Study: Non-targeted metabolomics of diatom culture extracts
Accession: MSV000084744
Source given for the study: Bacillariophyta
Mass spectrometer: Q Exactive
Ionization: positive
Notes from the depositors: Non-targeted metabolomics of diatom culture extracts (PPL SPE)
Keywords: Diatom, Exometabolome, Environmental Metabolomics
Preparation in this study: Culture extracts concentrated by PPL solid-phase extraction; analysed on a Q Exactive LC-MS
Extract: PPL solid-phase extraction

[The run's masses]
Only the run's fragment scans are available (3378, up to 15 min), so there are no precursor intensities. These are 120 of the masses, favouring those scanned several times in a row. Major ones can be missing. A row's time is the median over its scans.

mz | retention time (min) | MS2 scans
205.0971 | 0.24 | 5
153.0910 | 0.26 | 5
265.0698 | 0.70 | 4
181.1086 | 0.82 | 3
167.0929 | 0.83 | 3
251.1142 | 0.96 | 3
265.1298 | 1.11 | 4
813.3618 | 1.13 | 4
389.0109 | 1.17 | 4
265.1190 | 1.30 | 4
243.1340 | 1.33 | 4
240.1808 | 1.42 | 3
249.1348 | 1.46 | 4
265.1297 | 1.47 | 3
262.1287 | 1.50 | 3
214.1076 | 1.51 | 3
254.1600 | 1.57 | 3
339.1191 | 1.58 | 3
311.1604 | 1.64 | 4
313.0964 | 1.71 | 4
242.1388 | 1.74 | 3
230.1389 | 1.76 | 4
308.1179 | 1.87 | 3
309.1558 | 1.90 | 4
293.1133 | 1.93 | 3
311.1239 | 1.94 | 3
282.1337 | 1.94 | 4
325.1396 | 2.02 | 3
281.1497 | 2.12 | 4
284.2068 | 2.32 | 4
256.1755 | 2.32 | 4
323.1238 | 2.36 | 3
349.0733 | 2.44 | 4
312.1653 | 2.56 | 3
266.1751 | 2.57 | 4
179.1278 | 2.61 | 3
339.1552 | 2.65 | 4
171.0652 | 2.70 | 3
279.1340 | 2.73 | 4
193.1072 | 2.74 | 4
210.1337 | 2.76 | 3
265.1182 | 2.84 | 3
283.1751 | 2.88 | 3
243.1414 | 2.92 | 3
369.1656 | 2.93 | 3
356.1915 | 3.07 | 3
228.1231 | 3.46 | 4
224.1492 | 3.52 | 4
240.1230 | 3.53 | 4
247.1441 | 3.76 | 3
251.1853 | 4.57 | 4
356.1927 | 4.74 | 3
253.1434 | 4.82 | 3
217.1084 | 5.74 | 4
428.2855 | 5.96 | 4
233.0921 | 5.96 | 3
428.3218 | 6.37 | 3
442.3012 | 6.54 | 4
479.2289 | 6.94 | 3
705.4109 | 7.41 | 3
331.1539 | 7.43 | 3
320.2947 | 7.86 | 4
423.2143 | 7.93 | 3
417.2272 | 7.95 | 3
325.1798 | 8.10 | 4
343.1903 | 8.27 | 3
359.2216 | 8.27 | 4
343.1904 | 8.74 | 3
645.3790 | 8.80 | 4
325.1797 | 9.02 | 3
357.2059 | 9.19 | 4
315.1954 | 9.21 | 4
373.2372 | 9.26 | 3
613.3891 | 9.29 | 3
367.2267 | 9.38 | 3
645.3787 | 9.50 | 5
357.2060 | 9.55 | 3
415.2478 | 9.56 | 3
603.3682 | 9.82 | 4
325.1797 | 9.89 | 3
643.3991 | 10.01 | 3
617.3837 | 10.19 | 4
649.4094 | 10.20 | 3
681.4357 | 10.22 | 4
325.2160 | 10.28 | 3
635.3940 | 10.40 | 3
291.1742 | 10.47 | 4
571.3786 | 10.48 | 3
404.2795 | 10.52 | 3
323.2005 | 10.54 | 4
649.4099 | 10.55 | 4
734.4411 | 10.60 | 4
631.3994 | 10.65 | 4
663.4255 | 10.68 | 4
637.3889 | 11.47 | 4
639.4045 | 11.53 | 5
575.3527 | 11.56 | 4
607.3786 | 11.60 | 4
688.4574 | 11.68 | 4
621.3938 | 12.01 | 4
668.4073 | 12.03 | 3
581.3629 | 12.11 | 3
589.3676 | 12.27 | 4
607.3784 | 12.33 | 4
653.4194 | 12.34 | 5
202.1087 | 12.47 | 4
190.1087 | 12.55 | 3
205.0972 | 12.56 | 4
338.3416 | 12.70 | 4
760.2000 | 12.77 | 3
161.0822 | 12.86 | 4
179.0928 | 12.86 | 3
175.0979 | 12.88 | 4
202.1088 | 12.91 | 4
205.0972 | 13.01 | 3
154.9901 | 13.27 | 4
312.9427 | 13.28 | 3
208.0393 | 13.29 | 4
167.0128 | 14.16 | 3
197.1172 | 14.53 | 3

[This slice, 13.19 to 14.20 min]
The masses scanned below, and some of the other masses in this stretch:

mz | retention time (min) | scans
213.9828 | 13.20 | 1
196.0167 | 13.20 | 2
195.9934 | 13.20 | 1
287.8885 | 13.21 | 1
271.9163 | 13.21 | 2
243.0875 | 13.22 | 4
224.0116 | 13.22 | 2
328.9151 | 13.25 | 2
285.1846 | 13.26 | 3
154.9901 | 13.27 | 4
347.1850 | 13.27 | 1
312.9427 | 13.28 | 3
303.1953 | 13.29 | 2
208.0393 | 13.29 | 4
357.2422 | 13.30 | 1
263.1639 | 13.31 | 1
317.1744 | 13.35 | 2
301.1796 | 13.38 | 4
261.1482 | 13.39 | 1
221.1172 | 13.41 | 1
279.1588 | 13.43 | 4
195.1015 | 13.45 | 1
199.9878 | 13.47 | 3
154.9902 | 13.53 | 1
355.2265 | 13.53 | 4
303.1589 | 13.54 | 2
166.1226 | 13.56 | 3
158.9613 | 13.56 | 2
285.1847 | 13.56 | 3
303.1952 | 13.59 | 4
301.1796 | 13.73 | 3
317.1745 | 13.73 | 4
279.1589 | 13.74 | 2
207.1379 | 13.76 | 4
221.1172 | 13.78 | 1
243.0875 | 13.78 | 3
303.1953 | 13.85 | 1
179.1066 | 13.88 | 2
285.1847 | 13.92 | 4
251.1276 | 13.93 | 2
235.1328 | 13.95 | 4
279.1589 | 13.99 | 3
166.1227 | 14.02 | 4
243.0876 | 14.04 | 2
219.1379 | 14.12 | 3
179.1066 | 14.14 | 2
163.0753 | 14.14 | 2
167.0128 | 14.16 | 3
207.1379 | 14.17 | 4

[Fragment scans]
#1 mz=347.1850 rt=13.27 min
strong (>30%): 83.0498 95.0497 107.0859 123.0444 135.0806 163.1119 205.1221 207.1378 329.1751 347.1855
Ion formula C20H27O5+; adduct and structure open. Confidence 1.00.
Fragment ions:
- m/z 83.0498 C5H7O+
- m/z 95.0497 C6H7O+
- m/z 107.0859 C8H11+
- m/z 123.0444 C7H7O2+
- m/z 163.1119 C11H15O+ (loss of C9H12O4)
- m/z 205.1221 C13H17O2+ (loss of C7H10O3)
- m/z 207.1378 C13H19O2+ (loss of C7H8O3)
- m/z 329.1751 C20H25O4+ (loss of H2O)
- m/z 347.1855 C20H27O5+ precursor

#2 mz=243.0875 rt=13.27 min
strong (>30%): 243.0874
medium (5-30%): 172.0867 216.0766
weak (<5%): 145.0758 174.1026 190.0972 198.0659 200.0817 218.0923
[M+H]+, C12H10N4O2, Cc1cc2nc3nc(O)nc(O)c3nc2cc1C, lumichrome [level 2].
Fragment ions:
- m/z 172.0867 C10H10N3+ (loss of C2HNO2)
- m/z 198.0659 C11H8N3O+ (loss of CH3NO)
- m/z 200.0817 C11H10N3O+ (loss of HNCO)
- m/z 216.0766 C11H10N3O2+ (loss of HCN)
- m/z 243.0874 C12H11N4O2+ precursor

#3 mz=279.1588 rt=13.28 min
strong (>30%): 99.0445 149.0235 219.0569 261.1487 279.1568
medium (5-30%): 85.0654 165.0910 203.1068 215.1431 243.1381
Likely formula C16H22O4 ([M+H]+, ion C16H23O4+). Confidence 1.00.
Fragment ions:
- m/z 85.0654 C5H9O+ (loss of C11H14O3)
- m/z 99.0445 C5H7O2+ (loss of C11H16O2)
- m/z 149.0235 C8H5O3+ (loss of C8H18O)
- m/z 165.0910 C10H13O2+ (loss of C6H10O2)
- m/z 203.1068 C13H15O2+ (loss of C3H8O2)
- m/z 215.1431 C15H19O+ (loss of CH2O2 + H2O)
- m/z 243.1381 C16H19O2+ (loss of 2 H2O)
- m/z 261.1487 C16H21O3+ (loss of H2O)
- m/z 279.1568 C16H23O4+ precursor
Ranked candidates for C16H22O4 [M+H]+:
- Dibutyl phthalate, CCCCOC(=O)c1ccccc1C(=O)OCCCC (16%)
- Truncateol S, C=C(C)C=C=C1CC2OC(C(C)(C)O)CC23OC3C1O (4%)
- something else (80%)

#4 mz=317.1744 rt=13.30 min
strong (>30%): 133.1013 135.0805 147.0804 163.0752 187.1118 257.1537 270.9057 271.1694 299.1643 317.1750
Likely formula C19H24O4 ([M+H]+, ion C19H25O4+). Confidence 0.75.
Fragment ions:
- m/z 147.0804 C10H11O+ (loss of C9H14O3)
- m/z 163.0752 C10H11O2+ (loss of C9H14O2)
- m/z 187.1118 C13H15O+ (loss of C6H10O3)
- m/z 257.1537 C17H21O2+ (loss of C2H4O2)
- m/z 271.1694 C18H23O2+ (loss of CH2O2)
- m/z 299.1643 C19H23O3+ (loss of H2O)
- m/z 317.1750 C19H25O4+ precursor

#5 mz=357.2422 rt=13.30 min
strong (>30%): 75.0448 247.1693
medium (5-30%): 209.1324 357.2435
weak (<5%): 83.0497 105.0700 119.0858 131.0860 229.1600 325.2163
Ion formula C23H33O3+; adduct and structure open. Confidence 0.97.
Fragment ions:
- m/z 75.0448 C3H7O2+
- m/z 119.0858 C9H11+
- m/z 209.1324 C16H17+ (loss of C7H16O3)
- m/z 247.1693 C16H23O2+ (loss of C7H10O)
- m/z 357.2435 C23H33O3+ precursor

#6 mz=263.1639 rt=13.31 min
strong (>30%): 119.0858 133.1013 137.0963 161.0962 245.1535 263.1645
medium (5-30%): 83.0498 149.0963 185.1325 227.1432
Level 3: related to the [M+H-H2O]+ ion of Walleminone, C=C1CC(O)C(O)C(C)C(=O)CC2C1CC2(C)C, with +CO (+27.9949 Da). That gives C16H23O3+. Treat the relationship as a lead only.
Fragment ions:
- m/z 83.0498 C5H7O+ (loss of C11H16O2)
- m/z 119.0858 C9H11+ (loss of C7H12O3)
- m/z 137.0963 C9H13O+ (loss of C7H10O2)
- m/z 161.0962 C11H13O+ (loss of C5H10O2)
- m/z 227.1432 C16H19O+ (loss of 2 H2O)
- m/z 245.1535 C16H21O2+ (loss of H2O)
- m/z 263.1645 C16H23O3+ precursor

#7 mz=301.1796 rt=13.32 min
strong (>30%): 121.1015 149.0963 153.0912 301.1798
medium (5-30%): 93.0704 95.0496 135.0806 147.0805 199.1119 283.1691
Ion formula C19H25O3+; adduct and structure open. Confidence 1.00.
Fragment ions:
- m/z 93.0704 C7H9+
- m/z 95.0496 C6H7O+
- m/z 147.0805 C10H11O+ (loss of C9H14O2)
- m/z 153.0912 C9H13O2+ (loss of C10H12O)
- m/z 199.1119 C14H15O+ (loss of C5H10O2)
- m/z 283.1691 C19H23O2+ (loss of H2O)
- m/z 301.1798 C19H25O3+ precursor

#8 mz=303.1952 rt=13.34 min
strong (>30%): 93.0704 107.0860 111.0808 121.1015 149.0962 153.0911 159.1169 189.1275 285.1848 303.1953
Ion formula C19H27O3+; adduct and structure open. Confidence 1.00.
Fragment ions:
- m/z 93.0704 C7H9+
- m/z 107.0860 C8H11+ (loss of C11H16O3)
- m/z 111.0808 C7H11O+ (loss of C12H16O2)
- m/z 153.0911 C9H13O2+ (loss of C10H14O)
- m/z 159.1169 C12H15+ (loss of C7H12O3)
- m/z 189.1275 C13H17O+ (loss of C6H10O2)
- m/z 285.1848 C19H25O2+ (loss of H2O)
- m/z 303.1953 C19H27O3+ precursor

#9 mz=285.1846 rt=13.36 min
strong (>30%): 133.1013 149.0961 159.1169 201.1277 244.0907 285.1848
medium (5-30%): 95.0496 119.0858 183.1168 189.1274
Ion formula C19H25O2+; adduct and structure open. Confidence 1.00.
Fragment ions:
- m/z 95.0496 C6H7O+ (loss of C13H18O)
- m/z 119.0858 C9H11+ (loss of C10H14O2)
- m/z 159.1169 C12H15+ (loss of C7H10O2)
- m/z 183.1168 C14H15+ (loss of C5H10O2)
- m/z 189.1274 C13H17O+ (loss of C6H8O)
- m/z 201.1277 C14H17O+ (loss of C5H8O)
- m/z 285.1848 C19H25O2+ precursor

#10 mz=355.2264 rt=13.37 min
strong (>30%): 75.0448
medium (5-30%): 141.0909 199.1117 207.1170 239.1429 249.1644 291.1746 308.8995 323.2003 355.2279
Ion formula C23H31O3+; adduct and structure open. Confidence 0.97.
Fragment ions:
- m/z 75.0448 C3H7O2+
- m/z 141.0909 C8H13O2+
- m/z 199.1117 C14H15O+ (loss of C9H16O2)
- m/z 207.1170 C16H15+ (loss of C7H16O3)
- m/z 239.1429 C17H19O+ (loss of C6H12O2)
- m/z 249.1644 C19H21+ (loss of C4H10O3)
- m/z 291.1746 C21H23O+
- m/z 323.2003 C22H27O2+ (loss of CH4O)
- m/z 355.2279 C23H31O3+ precursor

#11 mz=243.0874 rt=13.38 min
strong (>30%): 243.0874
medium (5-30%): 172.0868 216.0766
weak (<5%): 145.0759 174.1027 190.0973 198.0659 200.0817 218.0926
Neutral formula C12H10N4O2 ([M+H]+); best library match lumichrome, SMILES Cc1cc2nc3nc(O)nc(O)c3nc2cc1C.
Fragment ions:
- m/z 172.0868 C10H10N3+ (loss of C2HNO2)
- m/z 198.0659 C11H8N3O+ (loss of CH3NO)
- m/z 200.0817 C11H10N3O+ (loss of HNCO)
- m/z 216.0766 C11H10N3O2+ (loss of HCN)
- m/z 243.0874 C12H11N4O2+ precursor

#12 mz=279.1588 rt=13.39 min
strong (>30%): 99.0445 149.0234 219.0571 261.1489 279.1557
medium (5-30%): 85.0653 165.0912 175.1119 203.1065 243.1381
Likely formula C16H22O4 ([M+H]+, ion C16H23O4+). Confidence 0.91.
Fragment ions:
- m/z 85.0653 C5H9O+ (loss of C11H14O3)
- m/z 99.0445 C5H7O2+ (loss of C11H16O2)
- m/z 149.0234 C8H5O3+ (loss of C8H18O)
- m/z 165.0912 C10H13O2+ (loss of C6H10O2)
- m/z 175.1119 C12H15O+ (loss of C4H8O3)
- m/z 203.1065 C13H15O2+ (loss of C3H8O2)
- m/z 243.1381 C16H19O2+ (loss of 2 H2O)
- m/z 261.1489 C16H21O3+ (loss of H2O)

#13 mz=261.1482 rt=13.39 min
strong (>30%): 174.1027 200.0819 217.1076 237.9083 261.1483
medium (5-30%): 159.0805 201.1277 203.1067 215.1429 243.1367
Likely formula C16H20O3 ([M+H]+, ion C16H21O3+). Confidence 0.75.
Fragment ions:
- m/z 159.0805 C11H11O+ (loss of C5H10O2)
- m/z 201.1277 C14H17O+ (loss of C2H4O2)
- m/z 203.1067 C13H15O2+ (loss of C3H6O)
- m/z 215.1429 C15H19O+ (loss of CH2O2)
- m/z 261.1483 C16H21O3+ precursor

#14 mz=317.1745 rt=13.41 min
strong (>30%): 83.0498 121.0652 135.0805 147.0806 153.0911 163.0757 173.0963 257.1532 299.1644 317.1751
Ion formula C19H25O4+; adduct and structure open. Confidence 1.00.
Fragment ions:
- m/z 83.0498 C5H7O+
- m/z 121.0652 C8H9O+ (loss of C11H16O3)
- m/z 147.0806 C10H11O+ (loss of C9H14O3)
- m/z 153.0911 C9H13O2+ (loss of C10H12O2)
- m/z 163.0757 C10H11O2+ (loss of C9H14O2)
- m/z 173.0963 C12H13O+ (loss of C7H12O3)
- m/z 257.1532 C17H21O2+ (loss of C2H4O2)
- m/z 299.1644 C19H23O3+ (loss of H2O)
- m/z 317.1751 C19H25O4+ precursor

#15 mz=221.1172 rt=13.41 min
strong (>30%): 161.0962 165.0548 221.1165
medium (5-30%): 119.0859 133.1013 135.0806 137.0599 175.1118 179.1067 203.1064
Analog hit: Eremofortin B | CC(C)=C1CC2(C)C(=CC1=O)C1OC1C(O)C2C | [M+H]+ | delta -28.0313 | -C2H4. Formula C13H16O3, [M+H]+. The link is tentative.
Fragment ions:
- m/z 119.0859 C9H11+ (loss of C4H6O3)
- m/z 137.0599 C8H9O2+ (loss of C5H8O)
- m/z 161.0962 C11H13O+ (loss of C2H4O2)
- m/z 165.0548 C9H9O3+ (loss of C4H8)
- m/z 175.1118 C12H15O+ (loss of CH2O2)
- m/z 179.1067 C11H15O2+ (loss of C2H2O)
- m/z 203.1064 C13H15O2+ (loss of H2O)
- m/z 221.1165 C13H17O3+ precursor

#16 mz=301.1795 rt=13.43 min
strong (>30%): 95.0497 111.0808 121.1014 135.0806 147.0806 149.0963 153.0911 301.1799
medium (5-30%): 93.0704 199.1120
Ion formula C19H25O3+; adduct and structure open. Confidence 1.00.
Fragment ions:
- m/z 93.0704 C7H9+
- m/z 95.0497 C6H7O+
- m/z 111.0808 C7H11O+ (loss of C12H14O2)
- m/z 147.0806 C10H11O+ (loss of C9H14O2)
- m/z 153.0911 C9H13O2+ (loss of C10H12O)
- m/z 199.1120 C14H15O+ (loss of C5H10O2)
- m/z 301.1799 C19H25O3+ precursor

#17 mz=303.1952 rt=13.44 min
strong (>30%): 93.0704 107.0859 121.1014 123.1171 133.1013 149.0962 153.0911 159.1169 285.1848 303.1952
Ion formula C19H27O3+; adduct and structure open. Confidence 1.00.
Fragment ions:
- m/z 93.0704 C7H9+
- m/z 107.0859 C8H11+ (loss of C11H16O3)
- m/z 123.1171 C9H15+ (loss of C10H12O3)
- m/z 153.0911 C9H13O2+ (loss of C10H14O)
- m/z 159.1169 C12H15+ (loss of C7H12O3)
- m/z 285.1848 C19H25O2+ (loss of H2O)
- m/z 303.1952 C19H27O3+ precursor

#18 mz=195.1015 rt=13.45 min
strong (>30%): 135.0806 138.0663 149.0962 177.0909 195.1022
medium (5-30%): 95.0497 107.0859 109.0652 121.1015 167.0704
Ion formula C11H15O3+; adduct and structure open. Confidence 1.00.
Fragment ions:
- m/z 95.0497 C6H7O+ (loss of C5H8O2)
- m/z 107.0859 C8H11+ (loss of C3H4O3)
- m/z 109.0652 C7H9O+ (loss of C4H6O2)
- m/z 167.0704 C9H11O3+ (loss of C2H4)
- m/z 177.0909 C11H13O2+ (loss of H2O)
- m/z 195.1022 C11H15O3+ precursor

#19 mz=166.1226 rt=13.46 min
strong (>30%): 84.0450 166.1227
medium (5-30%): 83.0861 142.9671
Ion formula C10H16NO+; adduct and structure open. Confidence 0.98.
Fragment ions:
- m/z 83.0861 C6H11+ (loss of C4H5NO)
- m/z 84.0450 C4H6NO+ (loss of C6H10)
- m/z 166.1227 C10H16NO+ precursor

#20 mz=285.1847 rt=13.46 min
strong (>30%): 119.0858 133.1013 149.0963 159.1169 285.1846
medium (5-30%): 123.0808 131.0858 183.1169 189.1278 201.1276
Ion formula C19H25O2+; adduct and structure open. Confidence 1.00.
Fragment ions:
- m/z 119.0858 C9H11+ (loss of C10H14O2)
- m/z 131.0858 C10H11+ (loss of C9H14O2)
- m/z 159.1169 C12H15+ (loss of C7H10O2)
- m/z 183.1169 C14H15+ (loss of C5H10O2)
- m/z 189.1278 C13H17O+ (loss of C6H8O)
- m/z 201.1276 C14H17O+ (loss of C5H8O)
- m/z 285.1846 C19H25O2+ precursor

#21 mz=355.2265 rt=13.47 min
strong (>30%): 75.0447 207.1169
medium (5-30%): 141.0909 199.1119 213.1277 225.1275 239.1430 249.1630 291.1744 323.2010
Ion formula C23H31O3+; adduct and structure open. Confidence 0.97.
Fragment ions:
- m/z 75.0447 C3H7O2+
- m/z 141.0909 C8H13O2+
- m/z 199.1119 C14H15O+ (loss of C9H16O2)
- m/z 207.1169 C16H15+ (loss of C7H16O3)
- m/z 213.1277 C15H17O+ (loss of C8H14O2)
- m/z 225.1275 C16H17O+ (loss of C7H14O2)
- m/z 239.1430 C17H19O+ (loss of C6H12O2)
- m/z 249.1630 C19H21+ (loss of C4H10O3)
- m/z 291.1744 C21H23O+
- m/z 323.2010 C22H27O2+ (loss of CH4O)

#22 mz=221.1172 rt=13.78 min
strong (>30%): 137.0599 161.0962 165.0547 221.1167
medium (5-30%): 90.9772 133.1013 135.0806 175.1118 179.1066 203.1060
Ion formula C13H17O3+; adduct and structure open. Confidence 1.00.
Fragment ions:
- m/z 137.0599 C8H9O2+ (loss of C5H8O)
- m/z 161.0962 C11H13O+ (loss of C2H4O2)
- m/z 165.0547 C9H9O3+ (loss of C4H8)
- m/z 175.1118 C12H15O+ (loss of CH2O2)
- m/z 179.1066 C11H15O2+ (loss of C2H2O)
- m/z 203.1060 C13H15O2+ (loss of H2O)
- m/z 221.1167 C13H17O3+ precursor

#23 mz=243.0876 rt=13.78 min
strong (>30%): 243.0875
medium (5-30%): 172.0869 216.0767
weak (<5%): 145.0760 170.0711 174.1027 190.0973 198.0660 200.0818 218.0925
C12H10N4O2, seen as [M+H]+. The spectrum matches lumichrome, Cc1cc2nc3nc(O)nc(O)c3nc2cc1C (MSI level 2).
Fragment ions:
- m/z 172.0869 C10H10N3+ (loss of C2HNO2)
- m/z 198.0660 C11H8N3O+ (loss of CH3NO)
- m/z 200.0818 C11H10N3O+ (loss of HNCO)
- m/z 216.0767 C11H10N3O2+ (loss of HCN)
- m/z 243.0875 C12H11N4O2+ precursor

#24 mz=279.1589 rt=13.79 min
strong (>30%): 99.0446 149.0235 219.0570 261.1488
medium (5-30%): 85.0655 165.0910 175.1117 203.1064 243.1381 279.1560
Likely formula C16H22O4 ([M+H]+, ion C16H23O4+). Confidence 0.92.
Fragment ions:
- m/z 85.0655 C5H9O+ (loss of C11H14O3)
- m/z 99.0446 C5H7O2+ (loss of C11H16O2)
- m/z 149.0235 C8H5O3+ (loss of C8H18O)
- m/z 165.0910 C10H13O2+ (loss of C6H10O2)
- m/z 175.1117 C12H15O+ (loss of C4H8O3)
- m/z 203.1064 C13H15O2+ (loss of C3H8O2)
- m/z 243.1381 C16H19O2+ (loss of 2 H2O)
- m/z 261.1488 C16H21O3+ (loss of H2O)
Ranked candidates for C16H22O4 [M+H]+:
- C=C1C(=O)CC2C1CC(=O)C(C)=CCCC(C)(O)C2O (6%)
- Dibutyl phthalate, CCCCOC(=O)c1ccccc1C(=O)OCCCC (4%)
- something else (90%)

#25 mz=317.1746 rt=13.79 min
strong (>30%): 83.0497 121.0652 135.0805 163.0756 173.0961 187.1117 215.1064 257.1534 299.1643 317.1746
Likely formula C19H24O4 ([M+H]+, ion C19H25O4+). Confidence 0.83.
Fragment ions:
- m/z 83.0497 C5H7O+
- m/z 121.0652 C8H9O+ (loss of C11H16O3)
- m/z 163.0756 C10H11O2+ (loss of C9H14O2)
- m/z 173.0961 C12H13O+ (loss of C7H12O3)
- m/z 187.1117 C13H15O+ (loss of C6H10O3)
- m/z 215.1064 C14H15O2+ (loss of C5H10O2)
- m/z 257.1534 C17H21O2+ (loss of C2H4O2)
- m/z 299.1643 C19H23O3+ (loss of H2O)
- m/z 317.1746 C19H25O4+ precursor
Ranked candidates for C19H24O4 [M+H]+:
- CC12CC(=O)C3C(CCC4=CC(=O)CCC43C)C1CC(O)C2=O (5%)
- C=C(C)C1CCC2=CC(CC(C)(O)Cc3ccc(o3)C1)OC2=O (5%)
- CC12CC(=O)C3C(CCC45OC4C(=O)CCC35C)C1CCC2=O (5%)
- something else (85%)

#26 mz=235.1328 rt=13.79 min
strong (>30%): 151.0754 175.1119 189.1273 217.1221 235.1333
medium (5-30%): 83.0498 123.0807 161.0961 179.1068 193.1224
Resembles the [M+H-2H2O]+ spectrum of artemisinin (CC1CCC2C(C)C(=O)OC3OC4(C)CCC1C32OO4, m/z 247.1329); the precursor differs by -C. Ion formula C14H19O3+. The scaffold is a hypothesis.
Fragment ions:
- m/z 83.0498 C5H7O+ (loss of C9H12O2)
- m/z 151.0754 C9H11O2+ (loss of C5H8O)
- m/z 161.0961 C11H13O+ (loss of C3H6O2)
- m/z 175.1119 C12H15O+ (loss of C2H4O2)
- m/z 179.1068 C11H15O2+ (loss of C3H4O)
- m/z 189.1273 C13H17O+ (loss of CH2O2)
- m/z 193.1224 C12H17O2+ (loss of C2H2O)
- m/z 217.1221 C14H17O2+ (loss of H2O)
- m/z 235.1333 C14H19O3+ precursor

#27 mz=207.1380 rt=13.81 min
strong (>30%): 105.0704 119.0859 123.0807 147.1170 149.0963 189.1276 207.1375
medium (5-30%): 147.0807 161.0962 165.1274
Ion formula C13H19O2+; adduct and structure open. Confidence 1.00.
Fragment ions:
- m/z 105.0704 C8H9+ (loss of C5H10O2)
- m/z 119.0859 C9H11+ (loss of C4H8O2)
- m/z 147.0807 C10H11O+ (loss of C3H8O)
- m/z 147.1170 C11H15+ (loss of C2H4O2)
- m/z 161.0962 C11H13O+ (loss of C2H6O)
- m/z 165.1274 C11H17O+ (loss of C2H2O)
- m/z 189.1276 C13H17O+ (loss of H2O)
- m/z 207.1375 C13H19O2+ precursor

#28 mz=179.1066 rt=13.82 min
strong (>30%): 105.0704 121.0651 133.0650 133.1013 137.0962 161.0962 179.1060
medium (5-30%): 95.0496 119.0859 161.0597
Ion formula C11H15O2+; adduct and structure open. Confidence 1.00.
Fragment ions:
- m/z 95.0496 C6H7O+ (loss of C5H8O)
- m/z 105.0704 C8H9+ (loss of C3H6O2)
- m/z 119.0859 C9H11+ (loss of C2H4O2)
- m/z 121.0651 C8H9O+ (loss of C3H6O)
- m/z 133.0650 C9H9O+ (loss of C2H6O)
- m/z 137.0962 C9H13O+ (loss of C2H2O)
- m/z 161.0962 C11H13O+ (loss of H2O)
- m/z 179.1060 C11H15O2+ precursor

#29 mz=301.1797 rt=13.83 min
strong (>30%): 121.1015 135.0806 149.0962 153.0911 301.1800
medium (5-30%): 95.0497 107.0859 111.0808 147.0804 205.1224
Ion formula C19H25O3+; adduct and structure open. Confidence 1.00.
Fragment ions:
- m/z 95.0497 C6H7O+
- m/z 107.0859 C8H11+ (loss of C11H14O3)
- m/z 111.0808 C7H11O+ (loss of C12H14O2)
- m/z 147.0804 C10H11O+ (loss of C9H14O2)
- m/z 153.0911 C9H13O2+ (loss of C10H12O)
- m/z 205.1224 C13H17O2+ (loss of C6H8O)
- m/z 301.1800 C19H25O3+ precursor

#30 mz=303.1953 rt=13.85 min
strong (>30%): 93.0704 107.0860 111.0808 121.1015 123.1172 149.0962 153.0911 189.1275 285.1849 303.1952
Ion formula C19H27O3+; adduct and structure open. Confidence 1.00.
Fragment ions:
- m/z 93.0704 C7H9+
- m/z 107.0860 C8H11+ (loss of C11H16O3)
- m/z 111.0808 C7H11O+ (loss of C12H16O2)
- m/z 123.1172 C9H15+ (loss of C10H12O3)
- m/z 153.0911 C9H13O2+ (loss of C10H14O)
- m/z 189.1275 C13H17O+ (loss of C6H10O2)
- m/z 285.1849 C19H25O2+ (loss of H2O)
- m/z 303.1952 C19H27O3+ precursor

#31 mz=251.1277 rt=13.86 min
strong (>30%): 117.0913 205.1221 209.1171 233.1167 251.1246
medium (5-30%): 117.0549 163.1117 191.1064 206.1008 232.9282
Likely formula C14H18O4 ([M+H]+, ion C14H19O4+). Confidence 0.85.
Fragment ions:
- m/z 117.0549 C5H9O3+ (loss of C9H10O)
- m/z 117.0913 C6H13O2+ (loss of C8H6O2)
- m/z 163.1117 C11H15O+ (loss of C3H4O3)
- m/z 191.1064 C12H15O2+ (loss of C2H4O2)
- m/z 205.1221 C13H17O2+ (loss of CH2O2)
- m/z 209.1171 C12H17O3+ (loss of C2H2O)
- m/z 233.1167 C14H17O3+ (loss of H2O)

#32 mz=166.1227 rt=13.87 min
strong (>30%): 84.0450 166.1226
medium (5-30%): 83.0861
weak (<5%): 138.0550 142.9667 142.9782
Ion formula C10H16NO+; adduct and structure open. Confidence 0.98.
Fragment ions:
- m/z 83.0861 C6H11+ (loss of C4H5NO)
- m/z 84.0450 C4H6NO+ (loss of C6H10)
- m/z 166.1226 C10H16NO+ precursor

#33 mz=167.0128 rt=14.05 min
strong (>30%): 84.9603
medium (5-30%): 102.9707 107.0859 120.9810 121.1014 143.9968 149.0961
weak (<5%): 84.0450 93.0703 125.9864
Formula: undetermined. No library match.

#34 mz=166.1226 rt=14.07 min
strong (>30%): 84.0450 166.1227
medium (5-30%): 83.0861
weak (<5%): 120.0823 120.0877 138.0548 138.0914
Ion formula C10H16NO+; adduct and structure open. Confidence 0.98.
Fragment ions:
- m/z 83.0861 C6H11+ (loss of C4H5NO)
- m/z 84.0450 C4H6NO+ (loss of C6H10)
- m/z 166.1227 C10H16NO+ precursor

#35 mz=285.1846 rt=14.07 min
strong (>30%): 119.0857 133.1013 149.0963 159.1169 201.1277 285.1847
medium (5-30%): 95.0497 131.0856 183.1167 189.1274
Ion formula C19H25O2+; adduct and structure open. Confidence 1.00.
Fragment ions:
- m/z 95.0497 C6H7O+ (loss of C13H18O)
- m/z 119.0857 C9H11+ (loss of C10H14O2)
- m/z 131.0856 C10H11+ (loss of C9H14O2)
- m/z 159.1169 C12H15+ (loss of C7H10O2)
- m/z 183.1167 C14H15+ (loss of C5H10O2)
- m/z 189.1274 C13H17O+ (loss of C6H8O)
- m/z 201.1277 C14H17O+ (loss of C5H8O)
- m/z 285.1847 C19H25O2+ precursor

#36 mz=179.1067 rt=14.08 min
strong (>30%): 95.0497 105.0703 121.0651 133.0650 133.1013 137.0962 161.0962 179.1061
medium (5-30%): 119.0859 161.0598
Ion formula C11H15O2+; adduct and structure open. Confidence 1.00.
Fragment ions:
- m/z 95.0497 C6H7O+ (loss of C5H8O)
- m/z 105.0703 C8H9+ (loss of C3H6O2)
- m/z 119.0859 C9H11+ (loss of C2H4O2)
- m/z 121.0651 C8H9O+ (loss of C3H6O)
- m/z 133.0650 C9H9O+ (loss of C2H6O)
- m/z 137.0962 C9H13O+ (loss of C2H2O)
- m/z 161.0962 C11H13O+ (loss of H2O)
- m/z 179.1061 C11H15O2+ precursor

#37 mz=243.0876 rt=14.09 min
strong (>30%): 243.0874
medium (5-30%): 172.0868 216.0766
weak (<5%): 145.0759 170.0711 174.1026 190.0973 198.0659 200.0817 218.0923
[M+H]+ of lumichrome (C12H10N4O2); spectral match. n1c2cc(C)c(C)cc2nc2c(O)nc(O)nc12.
Fragment ions:
- m/z 172.0868 C10H10N3+ (loss of C2HNO2)
- m/z 198.0659 C11H8N3O+ (loss of CH3NO)
- m/z 200.0817 C11H10N3O+ (loss of HNCO)
- m/z 216.0766 C11H10N3O2+ (loss of HCN)
- m/z 243.0874 C12H11N4O2+ precursor

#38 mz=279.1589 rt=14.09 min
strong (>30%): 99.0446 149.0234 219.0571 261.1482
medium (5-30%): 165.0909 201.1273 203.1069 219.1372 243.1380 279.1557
Likely formula C16H22O4 ([M+H]+, ion C16H23O4+). Confidence 1.00.
Fragment ions:
- m/z 99.0446 C5H7O2+ (loss of C11H16O2)
- m/z 149.0234 C8H5O3+ (loss of C8H18O)
- m/z 165.0909 C10H13O2+ (loss of C6H10O2)
- m/z 201.1273 C14H17O+ (loss of C2H6O3)
- m/z 203.1069 C13H15O2+ (loss of C3H8O2)
- m/z 219.1372 C14H19O2+ (loss of C2H4O2)
- m/z 243.1380 C16H19O2+ (loss of 2 H2O)
- m/z 261.1482 C16H21O3+ (loss of H2O)
Ranked candidates for C16H22O4 [M+H]+:
- Dibutyl phthalate, CCCCOC(=O)c1ccccc1C(=O)OCCCC (16%)
- something else (84%)

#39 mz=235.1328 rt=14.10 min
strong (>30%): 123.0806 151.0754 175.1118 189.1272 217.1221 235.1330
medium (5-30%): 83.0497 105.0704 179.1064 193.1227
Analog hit: artemisinin | CC1CCC2C(C)C(=O)OC3OC4(C)CCC1C32OO4 | [M+H-2H2O]+ | delta -12.0000 | -C. That gives C14H19O3+. The scaffold is a hypothesis.
Fragment ions:
- m/z 83.0497 C5H7O+ (loss of C9H12O2)
- m/z 105.0704 C8H9+ (loss of C6H10O3)
- m/z 151.0754 C9H11O2+ (loss of C5H8O)
- m/z 175.1118 C12H15O+ (loss of C2H4O2)
- m/z 179.1064 C11H15O2+ (loss of C3H4O)
- m/z 189.1272 C13H17O+ (loss of CH2O2)
- m/z 193.1227 C12H17O2+ (loss of C2H2O)
- m/z 217.1221 C14H17O2+ (loss of H2O)
- m/z 235.1330 C14H19O3+ precursor

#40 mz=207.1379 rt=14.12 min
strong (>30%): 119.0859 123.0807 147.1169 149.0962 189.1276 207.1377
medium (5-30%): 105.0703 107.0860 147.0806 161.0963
Ion formula C13H19O2+; adduct and structure open. Confidence 1.00.
Fragment ions:
- m/z 105.0703 C8H9+ (loss of C5H10O2)
- m/z 107.0860 C8H11+ (loss of C5H8O2)
- m/z 119.0859 C9H11+ (loss of C4H8O2)
- m/z 147.0806 C10H11O+ (loss of C3H8O)
- m/z 147.1169 C11H15+ (loss of C2H4O2)
- m/z 161.0963 C11H13O+ (loss of C2H6O)
- m/z 189.1276 C13H17O+ (loss of H2O)
- m/z 207.1377 C13H19O2+ precursor

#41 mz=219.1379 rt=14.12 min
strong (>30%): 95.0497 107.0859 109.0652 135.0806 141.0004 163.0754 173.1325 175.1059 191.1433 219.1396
Ion formula C14H19O2+; adduct and structure open. Confidence 0.99.
Fragment ions:
- m/z 95.0497 C6H7O+ (loss of C8H12O)
- m/z 107.0859 C8H11+ (loss of C6H8O2)
- m/z 109.0652 C7H9O+ (loss of C7H10O)
- m/z 163.0754 C10H11O2+ (loss of C4H8)
- m/z 173.1325 C13H17+ (loss of CH2O2)
- m/z 191.1433 C13H19O+ (loss of CO)
- m/z 219.1396 C14H19O2+ precursor

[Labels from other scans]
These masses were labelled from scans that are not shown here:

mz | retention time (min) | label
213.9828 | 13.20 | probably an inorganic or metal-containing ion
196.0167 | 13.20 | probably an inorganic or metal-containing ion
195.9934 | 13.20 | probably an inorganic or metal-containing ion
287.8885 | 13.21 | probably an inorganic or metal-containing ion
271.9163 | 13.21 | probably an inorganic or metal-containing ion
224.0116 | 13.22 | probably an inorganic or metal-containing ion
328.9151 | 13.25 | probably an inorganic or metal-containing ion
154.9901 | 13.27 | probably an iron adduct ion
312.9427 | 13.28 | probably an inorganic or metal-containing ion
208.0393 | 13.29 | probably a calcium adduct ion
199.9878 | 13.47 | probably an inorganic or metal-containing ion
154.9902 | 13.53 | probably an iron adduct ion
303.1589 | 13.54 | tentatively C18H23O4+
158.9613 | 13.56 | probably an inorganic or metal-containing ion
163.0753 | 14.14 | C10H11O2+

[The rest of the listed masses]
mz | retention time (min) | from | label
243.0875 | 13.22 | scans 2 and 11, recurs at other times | putatively lumichrome, C12H10N4O2 [M+H]+ (perhaps background, or a peak's tail)
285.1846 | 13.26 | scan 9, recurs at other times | C19H25O2+ (perhaps background, or a peak's tail)
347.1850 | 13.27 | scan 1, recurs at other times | C20H27O5+ (perhaps background, or a peak's tail)
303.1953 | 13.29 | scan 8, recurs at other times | C19H27O3+ (perhaps background, or a peak's tail)
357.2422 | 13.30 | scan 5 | C23H33O3+
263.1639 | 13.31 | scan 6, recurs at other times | C16H23O3+ (perhaps background, or a peak's tail)
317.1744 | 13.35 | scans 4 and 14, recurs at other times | probably C19H24O4 [M+H]+ (perhaps background, or a peak's tail)
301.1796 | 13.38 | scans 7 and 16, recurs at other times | C19H25O3+ (perhaps background, or a peak's tail)
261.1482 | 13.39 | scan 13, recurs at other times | probably C16H20O3 [M+H]+ (perhaps background, or a peak's tail)
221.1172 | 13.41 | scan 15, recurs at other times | probably C13H16O3 [M+H]+ (perhaps background, or a peak's tail)
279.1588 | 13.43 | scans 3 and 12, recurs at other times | probably C16H22O4 [M+H]+ (perhaps background, or a peak's tail)
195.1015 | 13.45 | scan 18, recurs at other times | C11H15O3+ (perhaps background, or a peak's tail)
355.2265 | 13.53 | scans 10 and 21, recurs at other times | C23H31O3+ (perhaps background, or a peak's tail)
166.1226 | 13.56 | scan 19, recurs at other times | C10H16NO+ (perhaps background, or a peak's tail)
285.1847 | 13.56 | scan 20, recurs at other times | C19H25O2+ (perhaps background, or a peak's tail)
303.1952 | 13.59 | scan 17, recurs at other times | C19H27O3+ (perhaps background, or a peak's tail)
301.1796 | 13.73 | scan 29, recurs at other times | C19H25O3+ (perhaps background, or a peak's tail)
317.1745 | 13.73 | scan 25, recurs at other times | probably C19H24O4 [M+H]+ (perhaps background, or a peak's tail)
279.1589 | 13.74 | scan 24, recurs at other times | probably C16H22O4 [M+H]+ (perhaps background, or a peak's tail)
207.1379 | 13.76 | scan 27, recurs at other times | C13H19O2+ (perhaps background, or a peak's tail)
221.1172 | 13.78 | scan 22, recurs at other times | C13H17O3+ (perhaps background, or a peak's tail)
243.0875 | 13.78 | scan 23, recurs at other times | putatively lumichrome, C12H10N4O2 [M+H]+ (perhaps background, or a peak's tail)
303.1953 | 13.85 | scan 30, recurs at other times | C19H27O3+ (perhaps background, or a peak's tail)
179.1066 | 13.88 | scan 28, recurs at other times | C11H15O2+ (perhaps background, or a peak's tail)
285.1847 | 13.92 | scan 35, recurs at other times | C19H25O2+ (perhaps background, or a peak's tail)
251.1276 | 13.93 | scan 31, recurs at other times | probably C14H18O4 [M+H]+ (perhaps background, or a peak's tail)
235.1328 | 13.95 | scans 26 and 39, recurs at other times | C14H19O3+ (perhaps background, or a peak's tail)
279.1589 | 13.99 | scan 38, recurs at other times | probably C16H22O4 [M+H]+ (perhaps background, or a peak's tail)
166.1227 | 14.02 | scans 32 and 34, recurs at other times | C10H16NO+ (perhaps background, or a peak's tail)
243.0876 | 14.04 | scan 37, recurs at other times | putatively lumichrome, C12H10N4O2 [M+H]+ (perhaps background, or a peak's tail)
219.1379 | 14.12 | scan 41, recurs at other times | C14H19O2+ (perhaps background, or a peak's tail)
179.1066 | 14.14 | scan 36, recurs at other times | C11H15O2+ (perhaps background, or a peak's tail)
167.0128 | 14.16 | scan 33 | unknown
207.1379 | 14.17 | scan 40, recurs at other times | C13H19O2+ (perhaps background, or a peak's tail)